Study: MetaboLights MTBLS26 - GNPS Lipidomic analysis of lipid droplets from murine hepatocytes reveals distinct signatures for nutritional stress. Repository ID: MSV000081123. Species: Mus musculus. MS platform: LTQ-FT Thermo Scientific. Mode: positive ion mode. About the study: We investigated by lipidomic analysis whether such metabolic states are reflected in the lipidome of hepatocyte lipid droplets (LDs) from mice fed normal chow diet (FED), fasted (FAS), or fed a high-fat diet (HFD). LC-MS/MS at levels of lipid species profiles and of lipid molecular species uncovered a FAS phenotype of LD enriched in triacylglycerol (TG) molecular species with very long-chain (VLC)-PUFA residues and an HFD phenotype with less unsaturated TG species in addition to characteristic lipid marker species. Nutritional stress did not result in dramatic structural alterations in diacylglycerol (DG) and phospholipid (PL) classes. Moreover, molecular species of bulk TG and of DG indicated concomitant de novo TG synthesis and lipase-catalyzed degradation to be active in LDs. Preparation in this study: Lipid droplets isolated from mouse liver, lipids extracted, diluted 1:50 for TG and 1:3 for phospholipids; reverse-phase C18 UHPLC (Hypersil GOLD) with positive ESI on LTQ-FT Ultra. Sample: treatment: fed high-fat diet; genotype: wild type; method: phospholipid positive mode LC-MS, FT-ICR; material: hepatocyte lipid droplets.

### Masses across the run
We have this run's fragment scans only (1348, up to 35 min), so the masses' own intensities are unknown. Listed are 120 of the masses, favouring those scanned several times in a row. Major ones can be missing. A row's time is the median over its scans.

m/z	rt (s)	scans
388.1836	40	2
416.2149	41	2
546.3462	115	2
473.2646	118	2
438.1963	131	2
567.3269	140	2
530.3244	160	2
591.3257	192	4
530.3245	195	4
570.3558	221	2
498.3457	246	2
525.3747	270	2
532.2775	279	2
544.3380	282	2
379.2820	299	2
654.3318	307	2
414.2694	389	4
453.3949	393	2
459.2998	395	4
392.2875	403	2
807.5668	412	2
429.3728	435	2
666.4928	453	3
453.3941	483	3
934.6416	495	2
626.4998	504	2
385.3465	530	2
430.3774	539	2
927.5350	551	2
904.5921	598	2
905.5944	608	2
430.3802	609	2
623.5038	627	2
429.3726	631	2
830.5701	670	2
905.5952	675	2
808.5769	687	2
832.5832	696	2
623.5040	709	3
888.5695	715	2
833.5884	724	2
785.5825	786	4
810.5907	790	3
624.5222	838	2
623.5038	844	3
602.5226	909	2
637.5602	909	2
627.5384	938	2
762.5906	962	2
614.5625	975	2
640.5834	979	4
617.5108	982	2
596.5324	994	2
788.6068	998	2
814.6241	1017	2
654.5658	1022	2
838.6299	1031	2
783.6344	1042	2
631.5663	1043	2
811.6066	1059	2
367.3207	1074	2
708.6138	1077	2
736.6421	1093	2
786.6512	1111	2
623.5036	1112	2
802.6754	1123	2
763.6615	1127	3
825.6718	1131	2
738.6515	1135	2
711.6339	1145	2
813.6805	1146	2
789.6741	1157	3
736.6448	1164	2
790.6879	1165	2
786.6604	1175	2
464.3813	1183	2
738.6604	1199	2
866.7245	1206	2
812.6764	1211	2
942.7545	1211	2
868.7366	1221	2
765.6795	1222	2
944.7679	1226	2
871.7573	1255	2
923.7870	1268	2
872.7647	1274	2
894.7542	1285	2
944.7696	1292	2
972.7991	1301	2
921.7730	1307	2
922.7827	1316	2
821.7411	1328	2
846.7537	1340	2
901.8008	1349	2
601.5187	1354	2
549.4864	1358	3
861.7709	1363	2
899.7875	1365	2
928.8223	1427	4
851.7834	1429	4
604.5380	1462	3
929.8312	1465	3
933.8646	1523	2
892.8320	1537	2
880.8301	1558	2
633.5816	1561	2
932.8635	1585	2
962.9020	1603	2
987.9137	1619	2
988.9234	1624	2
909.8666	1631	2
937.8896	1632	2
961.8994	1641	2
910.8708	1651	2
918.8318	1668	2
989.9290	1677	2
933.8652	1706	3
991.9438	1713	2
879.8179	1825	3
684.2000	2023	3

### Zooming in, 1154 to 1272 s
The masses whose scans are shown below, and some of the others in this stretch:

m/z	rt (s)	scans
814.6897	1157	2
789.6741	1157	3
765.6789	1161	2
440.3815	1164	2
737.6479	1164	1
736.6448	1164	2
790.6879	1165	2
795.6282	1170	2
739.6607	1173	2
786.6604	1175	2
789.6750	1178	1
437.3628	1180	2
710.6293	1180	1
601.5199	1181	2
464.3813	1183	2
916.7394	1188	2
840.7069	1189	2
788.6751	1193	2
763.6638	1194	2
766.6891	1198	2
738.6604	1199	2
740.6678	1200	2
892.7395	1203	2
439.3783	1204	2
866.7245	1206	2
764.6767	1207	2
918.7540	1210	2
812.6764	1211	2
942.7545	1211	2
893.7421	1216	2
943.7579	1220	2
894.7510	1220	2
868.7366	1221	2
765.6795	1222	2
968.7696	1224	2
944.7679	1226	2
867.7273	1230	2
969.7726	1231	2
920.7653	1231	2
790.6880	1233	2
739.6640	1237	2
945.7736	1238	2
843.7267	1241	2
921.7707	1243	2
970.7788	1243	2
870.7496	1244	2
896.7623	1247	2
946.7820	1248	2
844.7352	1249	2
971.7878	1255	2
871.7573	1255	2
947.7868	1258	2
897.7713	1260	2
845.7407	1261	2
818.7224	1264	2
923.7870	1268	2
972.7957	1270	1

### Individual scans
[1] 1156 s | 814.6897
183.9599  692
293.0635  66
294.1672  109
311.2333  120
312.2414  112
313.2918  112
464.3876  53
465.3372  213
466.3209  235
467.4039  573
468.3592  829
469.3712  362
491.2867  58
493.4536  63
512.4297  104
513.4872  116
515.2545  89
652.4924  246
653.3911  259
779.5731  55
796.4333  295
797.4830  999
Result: Fragments: 469.3712 C31H49O3+, 466.3209 C26H44NO6+. Best ion formula, uncertain: C51H92NO6+. Some main peaks are unassigned, so the spectrum may be mixed.

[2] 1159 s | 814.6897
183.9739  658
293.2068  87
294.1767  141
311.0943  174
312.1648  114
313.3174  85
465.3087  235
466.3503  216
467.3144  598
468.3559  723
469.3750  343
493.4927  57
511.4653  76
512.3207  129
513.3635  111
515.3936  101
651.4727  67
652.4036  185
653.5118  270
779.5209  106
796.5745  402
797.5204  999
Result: Best ion formula, uncertain: C51H92NO6+. Some main peaks are unassigned, so the spectrum may be mixed.

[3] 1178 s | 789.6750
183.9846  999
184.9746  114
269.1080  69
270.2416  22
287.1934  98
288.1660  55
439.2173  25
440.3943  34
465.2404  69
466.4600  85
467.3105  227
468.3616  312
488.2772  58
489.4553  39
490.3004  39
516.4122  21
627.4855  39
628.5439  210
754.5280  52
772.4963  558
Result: Best ion formula, uncertain: C49H90NO6+. The selected precursor is its M+1 isotope peak.

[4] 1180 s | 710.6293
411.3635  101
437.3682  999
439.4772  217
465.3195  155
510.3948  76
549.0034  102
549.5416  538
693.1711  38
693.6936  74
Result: Best ion formula, uncertain: C43H84NO6+.

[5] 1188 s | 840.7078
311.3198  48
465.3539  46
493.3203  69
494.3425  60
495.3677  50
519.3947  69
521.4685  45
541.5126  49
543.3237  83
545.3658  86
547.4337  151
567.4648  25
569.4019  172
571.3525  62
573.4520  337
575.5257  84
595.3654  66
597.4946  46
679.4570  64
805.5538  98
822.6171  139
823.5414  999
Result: Best ion formula, uncertain: C53H94NO6+. Some main peaks are unassigned, so the spectrum may be mixed.

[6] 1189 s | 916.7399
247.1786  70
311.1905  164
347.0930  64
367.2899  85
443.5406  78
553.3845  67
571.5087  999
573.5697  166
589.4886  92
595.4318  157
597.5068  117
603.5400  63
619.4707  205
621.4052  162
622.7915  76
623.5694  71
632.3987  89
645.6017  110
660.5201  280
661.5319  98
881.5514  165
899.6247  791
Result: Fragments: 660.5201 C40H70NO6+, 571.5087 C38H67O3+. Best ion formula, uncertain: C59H98NO6+. Confidence 0.74.

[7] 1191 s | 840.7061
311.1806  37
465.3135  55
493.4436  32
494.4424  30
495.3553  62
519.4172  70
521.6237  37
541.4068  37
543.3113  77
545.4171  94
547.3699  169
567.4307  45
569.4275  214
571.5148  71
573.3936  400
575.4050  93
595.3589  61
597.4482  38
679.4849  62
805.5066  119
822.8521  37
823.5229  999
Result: Best ion formula, uncertain: C53H94NO6+. This scan alone may not settle the call. Some main peaks are unassigned, so the spectrum may be mixed.

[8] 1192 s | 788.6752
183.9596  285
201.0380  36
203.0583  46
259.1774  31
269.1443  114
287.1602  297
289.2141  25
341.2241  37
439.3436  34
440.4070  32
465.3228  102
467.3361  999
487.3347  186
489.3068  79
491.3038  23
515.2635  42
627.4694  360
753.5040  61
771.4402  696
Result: Best ion formula, uncertain: C49H90NO6+. This scan alone may not settle the call. Some main peaks are unassigned, so the spectrum may be mixed.

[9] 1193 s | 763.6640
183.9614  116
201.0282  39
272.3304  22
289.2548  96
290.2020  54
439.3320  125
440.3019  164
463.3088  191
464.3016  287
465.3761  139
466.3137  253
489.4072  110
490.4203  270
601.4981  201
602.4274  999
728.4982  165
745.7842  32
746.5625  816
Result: Best ion formula, uncertain: C47H88NO6+. The selected precursor is its M+1 isotope peak.

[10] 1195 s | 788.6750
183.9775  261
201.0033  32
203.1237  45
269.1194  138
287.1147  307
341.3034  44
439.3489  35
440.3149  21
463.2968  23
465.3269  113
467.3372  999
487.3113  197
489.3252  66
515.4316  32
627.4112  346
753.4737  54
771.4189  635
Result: Best ion formula, uncertain: C49H90NO6+. This scan alone may not settle the call. Some main peaks are unassigned, so the spectrum may be mixed.

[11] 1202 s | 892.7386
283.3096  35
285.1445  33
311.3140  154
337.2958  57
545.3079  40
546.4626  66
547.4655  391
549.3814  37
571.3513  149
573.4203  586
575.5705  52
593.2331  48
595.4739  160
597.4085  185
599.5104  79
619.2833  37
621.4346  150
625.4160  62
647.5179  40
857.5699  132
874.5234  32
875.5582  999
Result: Fragments: 595.4739 C39H63O4+, 575.5705 C39H75O2+, 573.4203 C35H57O6+, 546.4626 C38H60NO+. Best ion formula, uncertain: C57H98NO6+. Some main peaks are unassigned, so the spectrum may be mixed.

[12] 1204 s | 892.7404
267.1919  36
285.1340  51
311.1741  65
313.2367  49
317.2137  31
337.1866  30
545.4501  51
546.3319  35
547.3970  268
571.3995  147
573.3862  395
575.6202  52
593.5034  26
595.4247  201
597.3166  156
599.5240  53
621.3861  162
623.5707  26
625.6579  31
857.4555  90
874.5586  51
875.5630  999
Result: Best ion formula, uncertain: C57H98NO6+. Some main peaks are unassigned, so the spectrum may be mixed.

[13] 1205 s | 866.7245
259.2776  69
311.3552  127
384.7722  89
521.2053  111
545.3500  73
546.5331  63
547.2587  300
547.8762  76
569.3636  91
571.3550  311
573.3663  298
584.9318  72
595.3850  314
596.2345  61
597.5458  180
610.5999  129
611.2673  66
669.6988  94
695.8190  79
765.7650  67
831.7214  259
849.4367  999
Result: Best ion formula, uncertain: C55H96NO6+. Some main peaks are unassigned, so the spectrum may be mixed.

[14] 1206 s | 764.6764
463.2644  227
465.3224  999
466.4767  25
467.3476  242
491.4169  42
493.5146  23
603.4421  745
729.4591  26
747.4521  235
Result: Best ion formula, uncertain: C47H90NO6+. This scan alone may not settle the call. Some main peaks are unassigned, so the spectrum may be mixed.

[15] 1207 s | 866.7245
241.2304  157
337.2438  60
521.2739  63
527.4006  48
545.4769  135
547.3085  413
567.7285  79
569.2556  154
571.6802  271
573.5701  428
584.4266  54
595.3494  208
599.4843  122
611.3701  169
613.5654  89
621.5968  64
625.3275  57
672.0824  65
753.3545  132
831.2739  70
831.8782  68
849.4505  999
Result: Best ion formula, uncertain: C55H96NO6+. Some main peaks are unassigned, so the spectrum may be mixed.

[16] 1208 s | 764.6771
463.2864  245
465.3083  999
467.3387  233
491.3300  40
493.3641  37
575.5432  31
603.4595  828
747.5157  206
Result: Best ion formula, uncertain: C47H90NO6+. This scan alone may not settle the call. Some main peaks are unassigned, so the spectrum may be mixed.

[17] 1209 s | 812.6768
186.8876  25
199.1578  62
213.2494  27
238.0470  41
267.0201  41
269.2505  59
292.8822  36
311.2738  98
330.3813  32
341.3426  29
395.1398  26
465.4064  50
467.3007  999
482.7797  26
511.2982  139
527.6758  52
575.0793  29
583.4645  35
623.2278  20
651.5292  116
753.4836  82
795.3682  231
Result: Assigned product ions: 651.5292 C43H71O4+, 465.4064 C33H53O+, 311.2738 C23H35+. Best ion formula, uncertain: C51H90NO6+. Some main peaks are unassigned, so the spectrum may be mixed.

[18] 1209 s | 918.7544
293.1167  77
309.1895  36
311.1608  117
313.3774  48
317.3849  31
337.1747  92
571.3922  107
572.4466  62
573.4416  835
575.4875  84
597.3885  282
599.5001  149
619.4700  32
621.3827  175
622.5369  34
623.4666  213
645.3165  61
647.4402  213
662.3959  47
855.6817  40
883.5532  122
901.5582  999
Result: Fragments: 855.6817 C57H91O5+, 623.4666 C40H63O5+, 599.5001 C39H67O4+, 575.4875 C40H63O2+, 572.4466 C39H58NO2+, 293.1167 C19H17O3+. Best ion formula, uncertain: C59H100NO6+. Some main peaks are unassigned, so the spectrum may be mixed.

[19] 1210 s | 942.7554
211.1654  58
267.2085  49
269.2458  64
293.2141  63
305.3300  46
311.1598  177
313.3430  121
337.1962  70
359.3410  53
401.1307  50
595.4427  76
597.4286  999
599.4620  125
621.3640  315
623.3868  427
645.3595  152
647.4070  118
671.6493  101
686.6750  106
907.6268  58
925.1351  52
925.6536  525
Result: Peaks explained: 599.4620 C38H63O5+, 597.4286 C41H57O3+. Best ion formula, uncertain: C61H100NO6+.

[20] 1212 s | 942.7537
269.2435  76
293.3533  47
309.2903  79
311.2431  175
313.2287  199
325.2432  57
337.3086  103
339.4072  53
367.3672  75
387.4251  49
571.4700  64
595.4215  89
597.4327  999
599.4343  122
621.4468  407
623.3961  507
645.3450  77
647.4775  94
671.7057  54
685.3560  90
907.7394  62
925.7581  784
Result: Best ion formula, uncertain: C59H101NNaO6+. This ion alone may not settle the call. Confidence 0.71.

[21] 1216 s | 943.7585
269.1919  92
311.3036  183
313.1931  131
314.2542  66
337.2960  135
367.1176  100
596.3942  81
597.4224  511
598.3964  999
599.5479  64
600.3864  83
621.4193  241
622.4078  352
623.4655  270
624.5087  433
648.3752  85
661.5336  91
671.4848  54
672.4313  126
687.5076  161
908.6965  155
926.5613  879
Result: Best ion formula, uncertain: C61H100NO6+. The selected precursor is its M+1 isotope peak. Confidence 0.58.

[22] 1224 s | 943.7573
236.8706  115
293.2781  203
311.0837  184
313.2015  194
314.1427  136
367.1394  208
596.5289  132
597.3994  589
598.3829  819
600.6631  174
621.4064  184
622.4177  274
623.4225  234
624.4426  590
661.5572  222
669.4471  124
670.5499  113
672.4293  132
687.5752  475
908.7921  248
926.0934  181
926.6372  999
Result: Best ion formula, uncertain: C61H100NO6+. The selected precursor is its M+1 isotope peak. Confidence 0.54.

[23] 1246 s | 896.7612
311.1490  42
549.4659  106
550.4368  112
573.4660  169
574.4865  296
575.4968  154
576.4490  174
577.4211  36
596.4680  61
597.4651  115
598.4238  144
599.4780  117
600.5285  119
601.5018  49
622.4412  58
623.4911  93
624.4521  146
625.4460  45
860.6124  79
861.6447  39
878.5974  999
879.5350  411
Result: Best ion formula, uncertain: C57H102NO6+. This scan alone may not settle the call. Some main peaks are unassigned, so the spectrum may be mixed.

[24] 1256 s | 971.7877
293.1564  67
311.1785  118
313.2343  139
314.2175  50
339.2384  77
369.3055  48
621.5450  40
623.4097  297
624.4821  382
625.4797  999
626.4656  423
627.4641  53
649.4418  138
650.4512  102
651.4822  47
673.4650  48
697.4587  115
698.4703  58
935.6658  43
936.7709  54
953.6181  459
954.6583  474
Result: Best ion formula, uncertain: C63H104NO6+. The selected precursor is its M+1 isotope peak. Confidence 0.61.

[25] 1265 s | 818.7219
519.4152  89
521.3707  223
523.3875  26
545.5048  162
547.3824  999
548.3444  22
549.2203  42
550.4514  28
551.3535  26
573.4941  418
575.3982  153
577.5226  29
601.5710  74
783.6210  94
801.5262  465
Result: Best ion formula, uncertain: C51H96NO6+. Some main peaks are unassigned, so the spectrum may be mixed.

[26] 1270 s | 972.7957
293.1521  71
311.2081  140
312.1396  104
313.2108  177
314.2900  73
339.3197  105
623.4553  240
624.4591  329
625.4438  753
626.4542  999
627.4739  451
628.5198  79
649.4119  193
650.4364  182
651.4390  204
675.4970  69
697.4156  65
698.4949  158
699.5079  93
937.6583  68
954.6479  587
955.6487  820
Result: Best ion formula, uncertain: C63H106NO6+. This scan alone may not settle the call. Confidence 0.69.

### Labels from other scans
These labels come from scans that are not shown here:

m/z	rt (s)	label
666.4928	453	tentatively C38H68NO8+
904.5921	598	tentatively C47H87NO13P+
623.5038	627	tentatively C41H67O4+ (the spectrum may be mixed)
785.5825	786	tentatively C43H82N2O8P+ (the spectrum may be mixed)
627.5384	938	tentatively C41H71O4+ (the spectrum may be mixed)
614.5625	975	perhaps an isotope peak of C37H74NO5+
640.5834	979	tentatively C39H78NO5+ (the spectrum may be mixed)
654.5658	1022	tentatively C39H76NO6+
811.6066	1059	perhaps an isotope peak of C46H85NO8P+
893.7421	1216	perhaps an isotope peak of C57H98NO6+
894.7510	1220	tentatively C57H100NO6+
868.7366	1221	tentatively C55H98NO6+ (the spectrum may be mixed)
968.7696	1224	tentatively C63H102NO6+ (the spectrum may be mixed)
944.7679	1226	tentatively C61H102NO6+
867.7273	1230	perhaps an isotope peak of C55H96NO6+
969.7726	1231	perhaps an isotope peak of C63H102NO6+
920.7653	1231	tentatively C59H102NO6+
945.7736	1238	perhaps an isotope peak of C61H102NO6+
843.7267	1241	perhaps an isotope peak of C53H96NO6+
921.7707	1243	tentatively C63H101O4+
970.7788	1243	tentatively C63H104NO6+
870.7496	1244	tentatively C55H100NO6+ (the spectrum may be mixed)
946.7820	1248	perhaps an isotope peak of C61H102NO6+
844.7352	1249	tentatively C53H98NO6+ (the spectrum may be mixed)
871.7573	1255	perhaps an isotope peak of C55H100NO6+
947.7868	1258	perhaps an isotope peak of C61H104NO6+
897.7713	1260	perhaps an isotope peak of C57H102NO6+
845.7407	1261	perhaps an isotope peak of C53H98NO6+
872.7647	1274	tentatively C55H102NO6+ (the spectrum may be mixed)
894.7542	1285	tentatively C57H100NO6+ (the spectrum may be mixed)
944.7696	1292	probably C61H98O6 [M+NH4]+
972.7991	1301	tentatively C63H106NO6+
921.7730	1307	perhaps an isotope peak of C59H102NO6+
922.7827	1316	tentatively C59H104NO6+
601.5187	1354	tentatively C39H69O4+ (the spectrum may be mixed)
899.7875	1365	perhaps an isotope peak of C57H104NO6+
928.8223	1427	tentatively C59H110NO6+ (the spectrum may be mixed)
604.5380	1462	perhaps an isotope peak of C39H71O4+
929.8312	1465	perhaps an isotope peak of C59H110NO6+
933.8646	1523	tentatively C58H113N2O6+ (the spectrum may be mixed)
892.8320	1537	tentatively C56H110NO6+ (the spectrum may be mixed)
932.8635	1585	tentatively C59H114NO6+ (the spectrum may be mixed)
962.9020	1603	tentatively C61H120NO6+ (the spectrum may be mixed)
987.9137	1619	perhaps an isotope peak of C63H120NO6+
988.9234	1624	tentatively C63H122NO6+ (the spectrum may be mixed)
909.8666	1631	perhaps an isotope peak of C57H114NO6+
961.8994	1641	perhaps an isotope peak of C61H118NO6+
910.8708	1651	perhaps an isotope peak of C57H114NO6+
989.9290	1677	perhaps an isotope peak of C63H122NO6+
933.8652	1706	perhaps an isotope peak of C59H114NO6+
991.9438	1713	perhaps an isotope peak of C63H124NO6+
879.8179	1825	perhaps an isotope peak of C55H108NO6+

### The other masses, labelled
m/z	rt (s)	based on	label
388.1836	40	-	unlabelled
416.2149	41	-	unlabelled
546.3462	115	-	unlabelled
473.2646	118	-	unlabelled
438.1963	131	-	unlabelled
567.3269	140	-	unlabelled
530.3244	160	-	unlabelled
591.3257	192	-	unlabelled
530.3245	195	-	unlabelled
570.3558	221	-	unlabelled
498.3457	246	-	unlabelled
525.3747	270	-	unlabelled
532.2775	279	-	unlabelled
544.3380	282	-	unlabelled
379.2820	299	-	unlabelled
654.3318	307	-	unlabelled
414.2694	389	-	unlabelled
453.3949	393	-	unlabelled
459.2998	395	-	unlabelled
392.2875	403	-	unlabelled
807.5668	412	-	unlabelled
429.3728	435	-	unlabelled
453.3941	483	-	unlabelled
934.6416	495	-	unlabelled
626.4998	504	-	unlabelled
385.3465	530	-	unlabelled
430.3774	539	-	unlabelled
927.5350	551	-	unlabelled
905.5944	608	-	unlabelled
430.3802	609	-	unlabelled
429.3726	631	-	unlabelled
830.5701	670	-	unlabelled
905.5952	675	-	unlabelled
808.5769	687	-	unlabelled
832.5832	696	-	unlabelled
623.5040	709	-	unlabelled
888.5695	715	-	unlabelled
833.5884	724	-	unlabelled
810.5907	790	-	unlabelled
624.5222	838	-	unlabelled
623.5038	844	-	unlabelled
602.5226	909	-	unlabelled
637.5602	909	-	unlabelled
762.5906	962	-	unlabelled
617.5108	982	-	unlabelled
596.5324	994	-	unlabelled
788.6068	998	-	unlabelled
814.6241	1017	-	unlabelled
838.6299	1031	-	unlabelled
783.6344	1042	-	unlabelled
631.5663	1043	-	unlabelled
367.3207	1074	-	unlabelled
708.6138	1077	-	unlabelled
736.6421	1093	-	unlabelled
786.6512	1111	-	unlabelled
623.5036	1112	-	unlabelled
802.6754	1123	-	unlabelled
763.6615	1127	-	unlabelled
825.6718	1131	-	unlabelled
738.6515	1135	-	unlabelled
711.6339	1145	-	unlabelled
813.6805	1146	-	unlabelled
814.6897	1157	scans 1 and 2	tentatively C51H92NO6+ (the spectrum may be mixed)
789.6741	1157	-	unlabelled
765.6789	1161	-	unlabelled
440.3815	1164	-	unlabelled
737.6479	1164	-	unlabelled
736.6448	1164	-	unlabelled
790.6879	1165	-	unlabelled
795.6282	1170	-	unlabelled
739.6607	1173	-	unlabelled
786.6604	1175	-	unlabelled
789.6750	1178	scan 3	perhaps an isotope peak of C49H90NO6+
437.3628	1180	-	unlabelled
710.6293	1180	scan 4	tentatively C43H84NO6+
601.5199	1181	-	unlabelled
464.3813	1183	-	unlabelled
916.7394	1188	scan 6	tentatively C59H98NO6+
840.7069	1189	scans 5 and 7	tentatively C53H94NO6+ (the spectrum may be mixed)
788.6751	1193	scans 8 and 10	tentatively C49H90NO6+ (the spectrum may be mixed)
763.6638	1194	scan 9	perhaps an isotope peak of C47H88NO6+
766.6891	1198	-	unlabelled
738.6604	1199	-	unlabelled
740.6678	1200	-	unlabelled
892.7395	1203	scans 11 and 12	tentatively C57H98NO6+ (the spectrum may be mixed)
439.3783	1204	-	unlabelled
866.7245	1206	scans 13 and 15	tentatively C55H96NO6+ (the spectrum may be mixed)
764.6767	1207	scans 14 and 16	tentatively C47H90NO6+ (the spectrum may be mixed)
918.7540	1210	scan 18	tentatively C59H100NO6+ (the spectrum may be mixed)
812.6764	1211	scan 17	tentatively C51H90NO6+ (the spectrum may be mixed)
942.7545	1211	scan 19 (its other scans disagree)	tentatively C61H100NO6+
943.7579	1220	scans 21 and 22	perhaps an isotope peak of C61H100NO6+
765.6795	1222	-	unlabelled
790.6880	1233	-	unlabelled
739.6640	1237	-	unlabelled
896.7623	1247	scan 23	tentatively C57H102NO6+ (the spectrum may be mixed)
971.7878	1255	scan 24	perhaps an isotope peak of C63H104NO6+
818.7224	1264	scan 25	tentatively C51H96NO6+ (the spectrum may be mixed)
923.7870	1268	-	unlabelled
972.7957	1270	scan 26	tentatively C63H106NO6+
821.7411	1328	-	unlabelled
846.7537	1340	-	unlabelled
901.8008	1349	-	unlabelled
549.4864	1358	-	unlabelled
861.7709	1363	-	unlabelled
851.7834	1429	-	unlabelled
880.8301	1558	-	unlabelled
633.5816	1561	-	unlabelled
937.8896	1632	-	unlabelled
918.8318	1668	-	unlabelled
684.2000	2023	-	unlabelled